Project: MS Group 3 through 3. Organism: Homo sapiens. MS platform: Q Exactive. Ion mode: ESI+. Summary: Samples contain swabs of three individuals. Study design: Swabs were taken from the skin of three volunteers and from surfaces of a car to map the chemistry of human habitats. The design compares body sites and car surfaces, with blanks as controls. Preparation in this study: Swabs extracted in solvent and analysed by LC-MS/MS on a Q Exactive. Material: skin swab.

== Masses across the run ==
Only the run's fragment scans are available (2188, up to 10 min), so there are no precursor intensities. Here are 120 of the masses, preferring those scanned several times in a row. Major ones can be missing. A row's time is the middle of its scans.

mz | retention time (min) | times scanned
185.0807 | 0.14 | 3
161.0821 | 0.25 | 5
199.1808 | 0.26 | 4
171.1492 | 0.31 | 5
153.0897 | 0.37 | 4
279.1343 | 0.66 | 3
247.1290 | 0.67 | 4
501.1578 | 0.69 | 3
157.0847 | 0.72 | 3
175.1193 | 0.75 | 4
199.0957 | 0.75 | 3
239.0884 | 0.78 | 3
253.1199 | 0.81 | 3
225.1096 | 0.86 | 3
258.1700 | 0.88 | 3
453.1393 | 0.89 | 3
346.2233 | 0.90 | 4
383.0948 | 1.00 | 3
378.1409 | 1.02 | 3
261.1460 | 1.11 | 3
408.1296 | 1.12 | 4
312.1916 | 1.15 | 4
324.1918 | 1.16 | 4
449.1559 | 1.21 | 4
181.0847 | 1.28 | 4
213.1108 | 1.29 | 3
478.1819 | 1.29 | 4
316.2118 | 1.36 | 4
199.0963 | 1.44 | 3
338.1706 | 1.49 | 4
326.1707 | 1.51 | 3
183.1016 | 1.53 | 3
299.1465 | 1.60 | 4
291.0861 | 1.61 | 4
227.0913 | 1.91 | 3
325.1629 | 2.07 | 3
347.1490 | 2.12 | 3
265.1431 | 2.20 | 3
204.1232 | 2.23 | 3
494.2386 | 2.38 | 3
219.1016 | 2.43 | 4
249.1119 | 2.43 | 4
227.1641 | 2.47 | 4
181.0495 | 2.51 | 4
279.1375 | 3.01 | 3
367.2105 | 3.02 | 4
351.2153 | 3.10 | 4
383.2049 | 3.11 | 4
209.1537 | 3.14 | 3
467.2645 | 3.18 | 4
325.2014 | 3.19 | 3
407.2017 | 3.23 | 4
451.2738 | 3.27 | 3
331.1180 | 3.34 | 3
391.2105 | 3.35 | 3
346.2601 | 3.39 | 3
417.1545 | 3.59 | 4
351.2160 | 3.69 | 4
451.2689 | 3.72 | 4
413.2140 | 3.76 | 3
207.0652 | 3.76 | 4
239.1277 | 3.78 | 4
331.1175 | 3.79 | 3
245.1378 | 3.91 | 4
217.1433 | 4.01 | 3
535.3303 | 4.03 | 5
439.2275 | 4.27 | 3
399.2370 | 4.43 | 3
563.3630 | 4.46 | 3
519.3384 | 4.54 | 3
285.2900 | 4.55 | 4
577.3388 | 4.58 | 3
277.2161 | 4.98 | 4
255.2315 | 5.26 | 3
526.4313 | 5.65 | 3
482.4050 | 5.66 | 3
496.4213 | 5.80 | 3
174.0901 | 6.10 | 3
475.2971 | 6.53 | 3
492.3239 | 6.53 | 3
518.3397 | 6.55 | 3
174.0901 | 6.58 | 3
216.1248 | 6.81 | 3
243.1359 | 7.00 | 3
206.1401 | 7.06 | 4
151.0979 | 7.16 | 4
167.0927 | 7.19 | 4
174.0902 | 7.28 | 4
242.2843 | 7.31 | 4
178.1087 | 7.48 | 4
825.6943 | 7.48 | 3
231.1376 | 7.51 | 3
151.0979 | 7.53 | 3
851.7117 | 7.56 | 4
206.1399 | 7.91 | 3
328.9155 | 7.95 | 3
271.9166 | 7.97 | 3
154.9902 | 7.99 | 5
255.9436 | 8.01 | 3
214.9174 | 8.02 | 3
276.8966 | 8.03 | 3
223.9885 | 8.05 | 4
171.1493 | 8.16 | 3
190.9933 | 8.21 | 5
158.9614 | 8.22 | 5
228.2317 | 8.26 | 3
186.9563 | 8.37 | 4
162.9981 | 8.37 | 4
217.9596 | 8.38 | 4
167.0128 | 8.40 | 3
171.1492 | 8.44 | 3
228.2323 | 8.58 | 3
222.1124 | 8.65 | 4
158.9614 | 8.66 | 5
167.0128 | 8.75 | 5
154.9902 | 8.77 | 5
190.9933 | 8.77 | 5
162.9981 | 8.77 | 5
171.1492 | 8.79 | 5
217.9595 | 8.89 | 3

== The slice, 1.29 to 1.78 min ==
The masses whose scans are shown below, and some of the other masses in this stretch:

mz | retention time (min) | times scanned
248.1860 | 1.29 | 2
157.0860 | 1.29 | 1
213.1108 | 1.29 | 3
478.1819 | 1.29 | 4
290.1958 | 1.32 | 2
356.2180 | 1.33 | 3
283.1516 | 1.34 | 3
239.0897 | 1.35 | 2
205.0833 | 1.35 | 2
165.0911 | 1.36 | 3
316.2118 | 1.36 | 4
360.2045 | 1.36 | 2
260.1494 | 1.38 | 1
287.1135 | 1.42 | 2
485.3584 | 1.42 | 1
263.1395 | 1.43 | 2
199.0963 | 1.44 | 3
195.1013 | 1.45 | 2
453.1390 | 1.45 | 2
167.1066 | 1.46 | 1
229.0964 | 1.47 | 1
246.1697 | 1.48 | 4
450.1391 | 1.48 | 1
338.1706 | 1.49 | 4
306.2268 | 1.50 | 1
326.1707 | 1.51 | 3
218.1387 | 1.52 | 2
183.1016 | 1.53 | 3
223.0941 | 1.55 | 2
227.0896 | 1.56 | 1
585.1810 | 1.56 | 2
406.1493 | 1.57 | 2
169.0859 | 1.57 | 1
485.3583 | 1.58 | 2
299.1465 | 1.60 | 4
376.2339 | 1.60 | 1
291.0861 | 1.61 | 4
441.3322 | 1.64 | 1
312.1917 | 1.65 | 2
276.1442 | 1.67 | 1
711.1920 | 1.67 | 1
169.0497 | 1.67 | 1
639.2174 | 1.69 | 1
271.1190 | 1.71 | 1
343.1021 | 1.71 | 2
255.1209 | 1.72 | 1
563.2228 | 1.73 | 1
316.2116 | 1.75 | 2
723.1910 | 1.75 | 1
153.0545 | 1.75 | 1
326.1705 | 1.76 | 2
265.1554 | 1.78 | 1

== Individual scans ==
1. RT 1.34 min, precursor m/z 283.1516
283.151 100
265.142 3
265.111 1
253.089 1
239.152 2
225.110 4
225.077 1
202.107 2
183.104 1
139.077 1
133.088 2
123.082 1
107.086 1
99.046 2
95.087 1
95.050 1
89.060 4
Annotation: Best ion formula, uncertain: C13H24NaO5+.

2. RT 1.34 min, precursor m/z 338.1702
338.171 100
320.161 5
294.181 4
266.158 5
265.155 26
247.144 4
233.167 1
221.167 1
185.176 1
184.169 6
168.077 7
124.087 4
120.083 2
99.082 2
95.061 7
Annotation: Best ion formula, uncertain: C16H24N3O5+.
Annotated peaks: 338.171 precursor | 320.161 C16H22N3O4+ (H2O lost) | 294.181 C15H24N3O3+ (CO2 lost) | 265.155 C14H21N2O3+ (C2H3NO2 lost) | 247.144 C14H19N2O2+ (C2H5NO3 lost) | 168.077 C7H10N3O2+ | 124.087 C6H10N3+ | 95.061 C5H7N2+

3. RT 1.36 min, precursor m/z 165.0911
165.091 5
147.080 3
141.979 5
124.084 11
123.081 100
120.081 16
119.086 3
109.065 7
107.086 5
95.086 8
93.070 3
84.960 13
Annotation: Tentative formulas, best first: C10H13O2+ 0.88. If C10H13O2+: fragment formulas: 109.065 C7H9O+, 107.086 C8H11+, 95.086 C7H11+. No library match.

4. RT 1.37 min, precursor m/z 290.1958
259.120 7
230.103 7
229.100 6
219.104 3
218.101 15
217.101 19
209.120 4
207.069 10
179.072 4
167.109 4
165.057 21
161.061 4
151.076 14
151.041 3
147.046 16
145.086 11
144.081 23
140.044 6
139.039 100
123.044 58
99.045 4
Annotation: Best ion formula, uncertain: C14H28NO5+. This spectrum alone may not be enough to confirm it.
Annotated peaks: 151.076 C9H11O2+ | 139.039 C7H7O3+ | 123.044 C7H7O2+

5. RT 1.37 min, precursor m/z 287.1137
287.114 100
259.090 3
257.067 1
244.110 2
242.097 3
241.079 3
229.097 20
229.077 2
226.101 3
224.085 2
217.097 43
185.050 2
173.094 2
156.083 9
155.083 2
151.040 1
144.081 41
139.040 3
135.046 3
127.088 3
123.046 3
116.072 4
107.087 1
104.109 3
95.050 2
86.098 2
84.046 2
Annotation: Best ion formula, uncertain: C13H19O7+. A better scan would help confirm this. Much of the strong signal is not assigned to this ion.

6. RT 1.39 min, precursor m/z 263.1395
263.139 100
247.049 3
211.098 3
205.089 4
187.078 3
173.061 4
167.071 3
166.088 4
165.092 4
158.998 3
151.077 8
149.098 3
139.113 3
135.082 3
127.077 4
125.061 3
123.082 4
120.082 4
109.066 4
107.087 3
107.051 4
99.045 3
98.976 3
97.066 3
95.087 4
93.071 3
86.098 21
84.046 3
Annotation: Best ion formula, uncertain: C14H19N2O3+. This spectrum alone may not be enough to confirm it.

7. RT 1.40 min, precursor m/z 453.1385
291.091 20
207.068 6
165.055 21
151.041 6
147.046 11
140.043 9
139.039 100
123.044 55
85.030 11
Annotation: Tentatively Catechin 7-O-glucopyranoside, OCC1OC(Oc2cc(O)c3c(c2)OC(c2ccc(O)c(O)c2)C(O)C3)C(O)C(O)C1O or a related isomer (C21H24O11, [M+H]+).
Annotated peaks: 165.055 C9H9O3+ | 139.039 C7H7O3+ | 123.044 C7H7O2+

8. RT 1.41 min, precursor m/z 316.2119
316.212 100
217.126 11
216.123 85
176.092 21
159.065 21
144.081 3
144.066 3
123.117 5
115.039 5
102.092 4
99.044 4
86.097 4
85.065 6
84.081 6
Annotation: Tentatively COC(=O)CCC(=O)OCCN1C(C)(C)CC(O)CC1(C)C (C16H29NO5, [M+H]+).
Chance of each structure for C16H29NO5 [M+H]+: COC(=O)CCC(=O)OCCN1C(C)(C)CC(O)CC1(C)C, p=65% | C=C(CC(=O)OC)OOCCN1C(C)(C)CC(O)CC1(C)C, p=6% | COC(=O)CCC(=O)OCCN1C(C)(C)CCC(O)C1(C)C, p=3% | none of these, p=26%
Annotated peaks: 316.212 precursor | 216.123 C10H18NO4+ | 176.092 C7H14NO4+ | 159.065 C7H11O4+ | 123.117 C9H15+ | 115.039 C5H7O3+ | 102.092 C5H12NO+ | 99.044 C5H7O2+ | 86.097 C5H12N+ | 85.065 C5H9O+ | 84.081 C5H10N+

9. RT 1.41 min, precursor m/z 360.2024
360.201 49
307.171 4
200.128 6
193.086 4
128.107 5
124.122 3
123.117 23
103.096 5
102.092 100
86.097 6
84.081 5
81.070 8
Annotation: Likely formula C17H29NO7 ([M+H]+, ion C17H30NO7+).
Chance of each structure for C17H29NO7 [M+H]+: CC1(C)CC(OC(=O)CC(CC(=O)O)C(=O)O)CC(C)(C)N1CCO (in silico), p=13% | none of these, p=87%
Annotated peaks: 360.201 precursor | 200.128 C10H18NO3+ | 128.107 C7H14NO+ | 123.117 C9H15+ | 102.092 C5H12NO+ | 86.097 C5H12N+ | 84.081 C5H10N+ | 81.070 C6H9+

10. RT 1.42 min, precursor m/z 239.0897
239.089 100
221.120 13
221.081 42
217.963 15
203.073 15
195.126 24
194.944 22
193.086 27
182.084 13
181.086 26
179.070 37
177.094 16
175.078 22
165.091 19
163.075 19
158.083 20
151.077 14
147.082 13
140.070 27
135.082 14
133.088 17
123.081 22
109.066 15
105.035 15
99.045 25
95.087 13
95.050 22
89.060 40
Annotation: The ion is C10H16NaO5+. A better scan would help confirm this.

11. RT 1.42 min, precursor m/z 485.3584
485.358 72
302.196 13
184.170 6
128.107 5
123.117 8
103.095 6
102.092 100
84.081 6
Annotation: Likely CC1(C)CC(OC(=O)CCC(=O)OC2CC(C)(C)N(CCO)C(C)(C)C2)CC(C)(C)N1CCO (C26H48N2O6, [M+H]+). Likely class: Piperidines.
Chance of each structure for C26H48N2O6 [M+H]+: CC1(C)CC(OC(=O)CCC(=O)OC2CC(C)(C)N(CCO)C(C)(C)C2)CC(C)(C)N1CCO, p=72% | CCON1C(C)(C)CC(OC(=O)CCC(=O)OC2CC(C)(C)N(OCC)C(C)(C)C2)CC1(C)C, p=4% | none of these, p=24%
Annotated peaks: 485.358 precursor | 302.196 C15H28NO5+ | 184.170 C11H22NO+ | 128.107 C7H14NO+ | 123.117 C9H15+ | 102.092 C5H12NO+ | 84.081 C5H10N+ tetrahydropyridinium (piperidine type)

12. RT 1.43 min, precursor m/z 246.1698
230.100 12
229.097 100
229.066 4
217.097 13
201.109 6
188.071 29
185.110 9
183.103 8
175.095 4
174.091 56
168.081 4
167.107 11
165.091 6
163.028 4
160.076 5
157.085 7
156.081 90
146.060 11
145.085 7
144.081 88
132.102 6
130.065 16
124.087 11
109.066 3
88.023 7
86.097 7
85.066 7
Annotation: Best ion formula, uncertain: C12H24NO4+. A better scan would help confirm this. Much of the strong signal is not assigned to this ion.

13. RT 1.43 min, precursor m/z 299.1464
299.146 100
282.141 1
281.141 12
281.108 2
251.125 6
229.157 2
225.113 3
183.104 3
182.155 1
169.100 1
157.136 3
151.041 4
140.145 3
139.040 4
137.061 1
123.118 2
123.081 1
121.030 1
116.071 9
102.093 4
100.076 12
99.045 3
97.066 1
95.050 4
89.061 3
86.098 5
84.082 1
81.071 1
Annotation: Low-mass fragments fit 116.071 C5H10NO2+, 100.076 C5H10NO+. No confident formula. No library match.

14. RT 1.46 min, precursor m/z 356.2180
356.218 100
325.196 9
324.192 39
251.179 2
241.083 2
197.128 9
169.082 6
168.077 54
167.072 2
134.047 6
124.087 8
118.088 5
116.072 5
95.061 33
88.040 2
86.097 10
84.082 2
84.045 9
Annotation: Best ion formula, uncertain: C17H30N3O5+. This spectrum alone may not be enough to confirm it.
Annotated peaks: 356.218 precursor | 324.192 C16H26N3O4+ (CH4O lost) | 197.128 C10H17N2O2+ | 168.077 C7H10N3O2+ | 134.047 C7H6N2O+• | 124.087 C6H10N3+ | 95.061 C5H7N2+ | 86.097 C5H12N+ | 84.045 C4H6NO+

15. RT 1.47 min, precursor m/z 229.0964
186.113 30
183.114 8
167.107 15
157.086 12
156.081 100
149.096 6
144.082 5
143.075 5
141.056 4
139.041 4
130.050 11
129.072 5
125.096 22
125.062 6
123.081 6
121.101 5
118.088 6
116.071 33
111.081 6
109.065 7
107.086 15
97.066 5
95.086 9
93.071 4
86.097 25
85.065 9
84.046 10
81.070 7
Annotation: Low-mass fragments fit 156.081 C11H10N+, 149.096 C10H13O+, 111.081 C7H11O+, 109.065 C7H9O+, 107.086 C8H11+, 95.086 C7H11+, 86.097 C5H12N+, 85.065 C5H9O+, 81.070 C6H9+. No confident formula. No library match.

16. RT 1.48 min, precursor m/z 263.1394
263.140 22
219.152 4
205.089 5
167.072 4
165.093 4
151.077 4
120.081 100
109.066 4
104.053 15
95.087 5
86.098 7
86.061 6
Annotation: Best ion formula, uncertain: C14H19N2O3+. Likely class: Carboxylic acids and derivatives.
Annotated peaks: 263.140 precursor | 120.081 C8H10N+ | 86.061 C4H8NO+

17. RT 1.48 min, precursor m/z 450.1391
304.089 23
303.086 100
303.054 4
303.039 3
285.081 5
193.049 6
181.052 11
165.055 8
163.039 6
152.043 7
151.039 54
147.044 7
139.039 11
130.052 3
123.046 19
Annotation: Best ion formula, uncertain: C21H24NO10+.
Chance of each structure for C21H23NO10 [M+H]+: O=C(O)CCC(NCc1c(O)cc(O)c2c1OC(c1ccc(O)c(O)c1)C(O)C2)C(=O)O (in silico), p=14% | none of these, p=86%
Annotated peaks: 303.086 C16H15O6+ | 285.081 C9H17O10+ | 193.049 C10H9O4+ | 181.052 C12H7NO+• | 165.055 C9H9O3+ | 163.039 C9H7O3+ | 151.039 C8H7O3+ | 147.044 C9H7O2+ | 139.039 C7H7O3+

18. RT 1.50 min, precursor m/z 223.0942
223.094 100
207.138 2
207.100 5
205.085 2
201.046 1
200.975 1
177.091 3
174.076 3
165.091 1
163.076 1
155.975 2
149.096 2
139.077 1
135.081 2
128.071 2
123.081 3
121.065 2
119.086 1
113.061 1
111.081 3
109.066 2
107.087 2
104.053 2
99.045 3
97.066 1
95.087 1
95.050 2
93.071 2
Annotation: The ion is C10H16NaO4+. A better scan would help confirm this.

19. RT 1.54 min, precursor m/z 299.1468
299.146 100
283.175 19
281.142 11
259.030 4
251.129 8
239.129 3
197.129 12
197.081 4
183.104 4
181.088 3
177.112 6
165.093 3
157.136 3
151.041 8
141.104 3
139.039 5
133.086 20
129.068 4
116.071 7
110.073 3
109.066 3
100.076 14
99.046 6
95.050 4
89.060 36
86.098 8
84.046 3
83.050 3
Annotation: Low-mass fragments fit 133.086 C6H13O3+, 116.071 C5H10NO2+, 100.076 C5H10NO+, 89.060 C4H9O2+. No confident formula. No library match.

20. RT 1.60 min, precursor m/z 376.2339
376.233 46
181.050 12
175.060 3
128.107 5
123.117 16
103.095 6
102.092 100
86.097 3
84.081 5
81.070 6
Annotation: Low-mass fragments fit 123.117 C9H15+, 102.092 C5H12NO+, 84.081 C5H10N+, 81.070 C6H9+. Tentative formulas, best first: C18H34NO7+ 0.49. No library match.

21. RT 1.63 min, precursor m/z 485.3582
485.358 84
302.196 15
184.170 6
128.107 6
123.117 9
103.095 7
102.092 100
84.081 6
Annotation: Likely CC1(C)CC(OC(=O)CCC(=O)OC2CC(C)(C)N(CCO)C(C)(C)C2)CC(C)(C)N1CCO (C26H48N2O6, [M+H]+). Likely class: Piperidines.
Chance of each structure for C26H48N2O6 [M+H]+: CC1(C)CC(OC(=O)CCC(=O)OC2CC(C)(C)N(CCO)C(C)(C)C2)CC(C)(C)N1CCO, p=72% | CCON1C(C)(C)CC(OC(=O)CCC(=O)OC2CC(C)(C)N(OCC)C(C)(C)C2)CC1(C)C, p=4% | none of these, p=24%
Annotated peaks: 485.358 precursor | 302.196 C15H28NO5+ | 184.170 C11H22NO+ | 128.107 C7H14NO+ | 123.117 C9H15+ | 102.092 C5H12NO+ | 84.081 C5H10N+ tetrahydropyridinium (piperidine type)

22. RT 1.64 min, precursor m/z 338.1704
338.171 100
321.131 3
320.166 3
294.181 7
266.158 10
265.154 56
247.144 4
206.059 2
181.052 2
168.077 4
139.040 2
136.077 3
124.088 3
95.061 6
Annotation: Best ion formula, uncertain: C16H24N3O5+.
Annotated peaks: 338.171 precursor | 294.181 C15H24N3O3+ (CO2 lost) | 265.154 C14H21N2O3+ (C2H3NO2 lost) | 247.144 C14H19N2O2+ (C2H5NO3 lost) | 168.077 C7H10N3O2+ | 95.061 C5H7N2+

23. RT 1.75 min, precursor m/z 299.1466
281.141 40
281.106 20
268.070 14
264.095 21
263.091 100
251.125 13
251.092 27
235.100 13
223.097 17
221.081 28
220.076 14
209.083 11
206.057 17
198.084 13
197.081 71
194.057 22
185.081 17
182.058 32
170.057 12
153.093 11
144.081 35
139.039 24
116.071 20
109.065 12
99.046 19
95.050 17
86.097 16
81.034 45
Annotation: Low-mass fragments fit 144.081 C10H10N+, 116.071 C5H10NO2+, 109.065 C7H9O+, 95.050 C6H7O+, 86.097 C5H12N+, 81.034 C5H5O+. No confident formula. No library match.

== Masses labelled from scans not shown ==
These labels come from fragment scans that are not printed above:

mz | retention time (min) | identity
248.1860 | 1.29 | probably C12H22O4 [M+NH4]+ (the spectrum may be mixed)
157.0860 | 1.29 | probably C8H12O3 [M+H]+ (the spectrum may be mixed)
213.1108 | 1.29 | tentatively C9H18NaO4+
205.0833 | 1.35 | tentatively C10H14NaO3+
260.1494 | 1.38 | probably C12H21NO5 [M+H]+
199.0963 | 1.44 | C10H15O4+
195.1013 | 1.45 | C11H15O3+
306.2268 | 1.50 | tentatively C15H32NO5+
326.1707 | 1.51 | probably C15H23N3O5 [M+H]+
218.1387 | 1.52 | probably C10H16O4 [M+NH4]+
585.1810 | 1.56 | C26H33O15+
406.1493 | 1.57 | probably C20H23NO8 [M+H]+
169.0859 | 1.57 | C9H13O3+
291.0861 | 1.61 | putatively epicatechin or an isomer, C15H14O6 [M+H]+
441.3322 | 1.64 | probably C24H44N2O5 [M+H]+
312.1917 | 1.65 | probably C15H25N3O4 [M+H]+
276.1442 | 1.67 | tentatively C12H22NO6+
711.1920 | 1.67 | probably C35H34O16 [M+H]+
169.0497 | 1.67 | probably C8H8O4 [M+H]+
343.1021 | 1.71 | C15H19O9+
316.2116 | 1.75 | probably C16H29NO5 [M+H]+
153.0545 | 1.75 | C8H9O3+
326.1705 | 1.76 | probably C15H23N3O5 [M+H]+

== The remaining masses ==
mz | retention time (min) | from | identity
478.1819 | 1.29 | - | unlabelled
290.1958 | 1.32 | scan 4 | tentatively C14H28NO5+
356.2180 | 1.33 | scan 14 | tentatively C17H30N3O5+
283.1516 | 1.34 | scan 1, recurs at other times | tentatively C13H24NaO5+ (perhaps background, or a peak's tail)
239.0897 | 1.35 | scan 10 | probably C10H16NaO5+
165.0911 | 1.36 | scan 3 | unlabelled
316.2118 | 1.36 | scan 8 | tentatively COC(=O)CCC(=O)OCCN1C(C)(C)CC(O)CC1(C)C, C16H29NO5 [M+H]+, usually a lab contaminant
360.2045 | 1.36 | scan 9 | probably C17H29NO7 [M+H]+
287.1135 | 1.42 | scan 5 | tentatively C13H19O7+ (the spectrum may be mixed)
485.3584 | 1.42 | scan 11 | likely CC1(C)CC(OC(=O)CCC(=O)OC2CC(C)(C)N(CCO)C(C)(C)C2)CC(C)(C)N1CCO, C26H48N2O6 [M+H]+, usually a lab contaminant
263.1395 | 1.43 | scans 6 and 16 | tentatively C14H19N2O3+
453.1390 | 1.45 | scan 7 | tentatively Catechin 7-O-glucopyranoside or an isomer, C21H24O11 [M+H]+
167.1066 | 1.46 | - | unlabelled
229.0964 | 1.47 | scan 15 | unlabelled
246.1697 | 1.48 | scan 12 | tentatively C12H24NO4+ (the spectrum may be mixed)
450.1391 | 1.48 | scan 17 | tentatively C21H24NO10+
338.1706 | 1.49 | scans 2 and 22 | tentatively C16H24N3O5+
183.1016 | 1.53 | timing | probably [M+H-H2O]+ of the molecule that gives 218.1387 (C10H16O4)
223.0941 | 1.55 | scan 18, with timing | probably [M+Na]+ of the molecule that gives 218.1387 (C10H16O4)
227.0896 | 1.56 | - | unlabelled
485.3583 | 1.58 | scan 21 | likely CC1(C)CC(OC(=O)CCC(=O)OC2CC(C)(C)N(CCO)C(C)(C)C2)CC(C)(C)N1CCO, C26H48N2O6 [M+H]+, usually a lab contaminant
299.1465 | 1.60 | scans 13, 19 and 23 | unlabelled
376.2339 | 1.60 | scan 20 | unlabelled
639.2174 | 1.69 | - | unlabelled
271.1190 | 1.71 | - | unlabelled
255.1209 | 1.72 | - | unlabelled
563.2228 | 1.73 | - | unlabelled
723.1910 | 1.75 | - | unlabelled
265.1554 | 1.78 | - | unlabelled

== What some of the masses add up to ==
- At 1.52 min, 3 masses probably come from one molecule, C10H16O4: 218.1387 [M+NH4]+, 223.0941 [M+Na]+ and 183.1016 [M+H-H2O]+.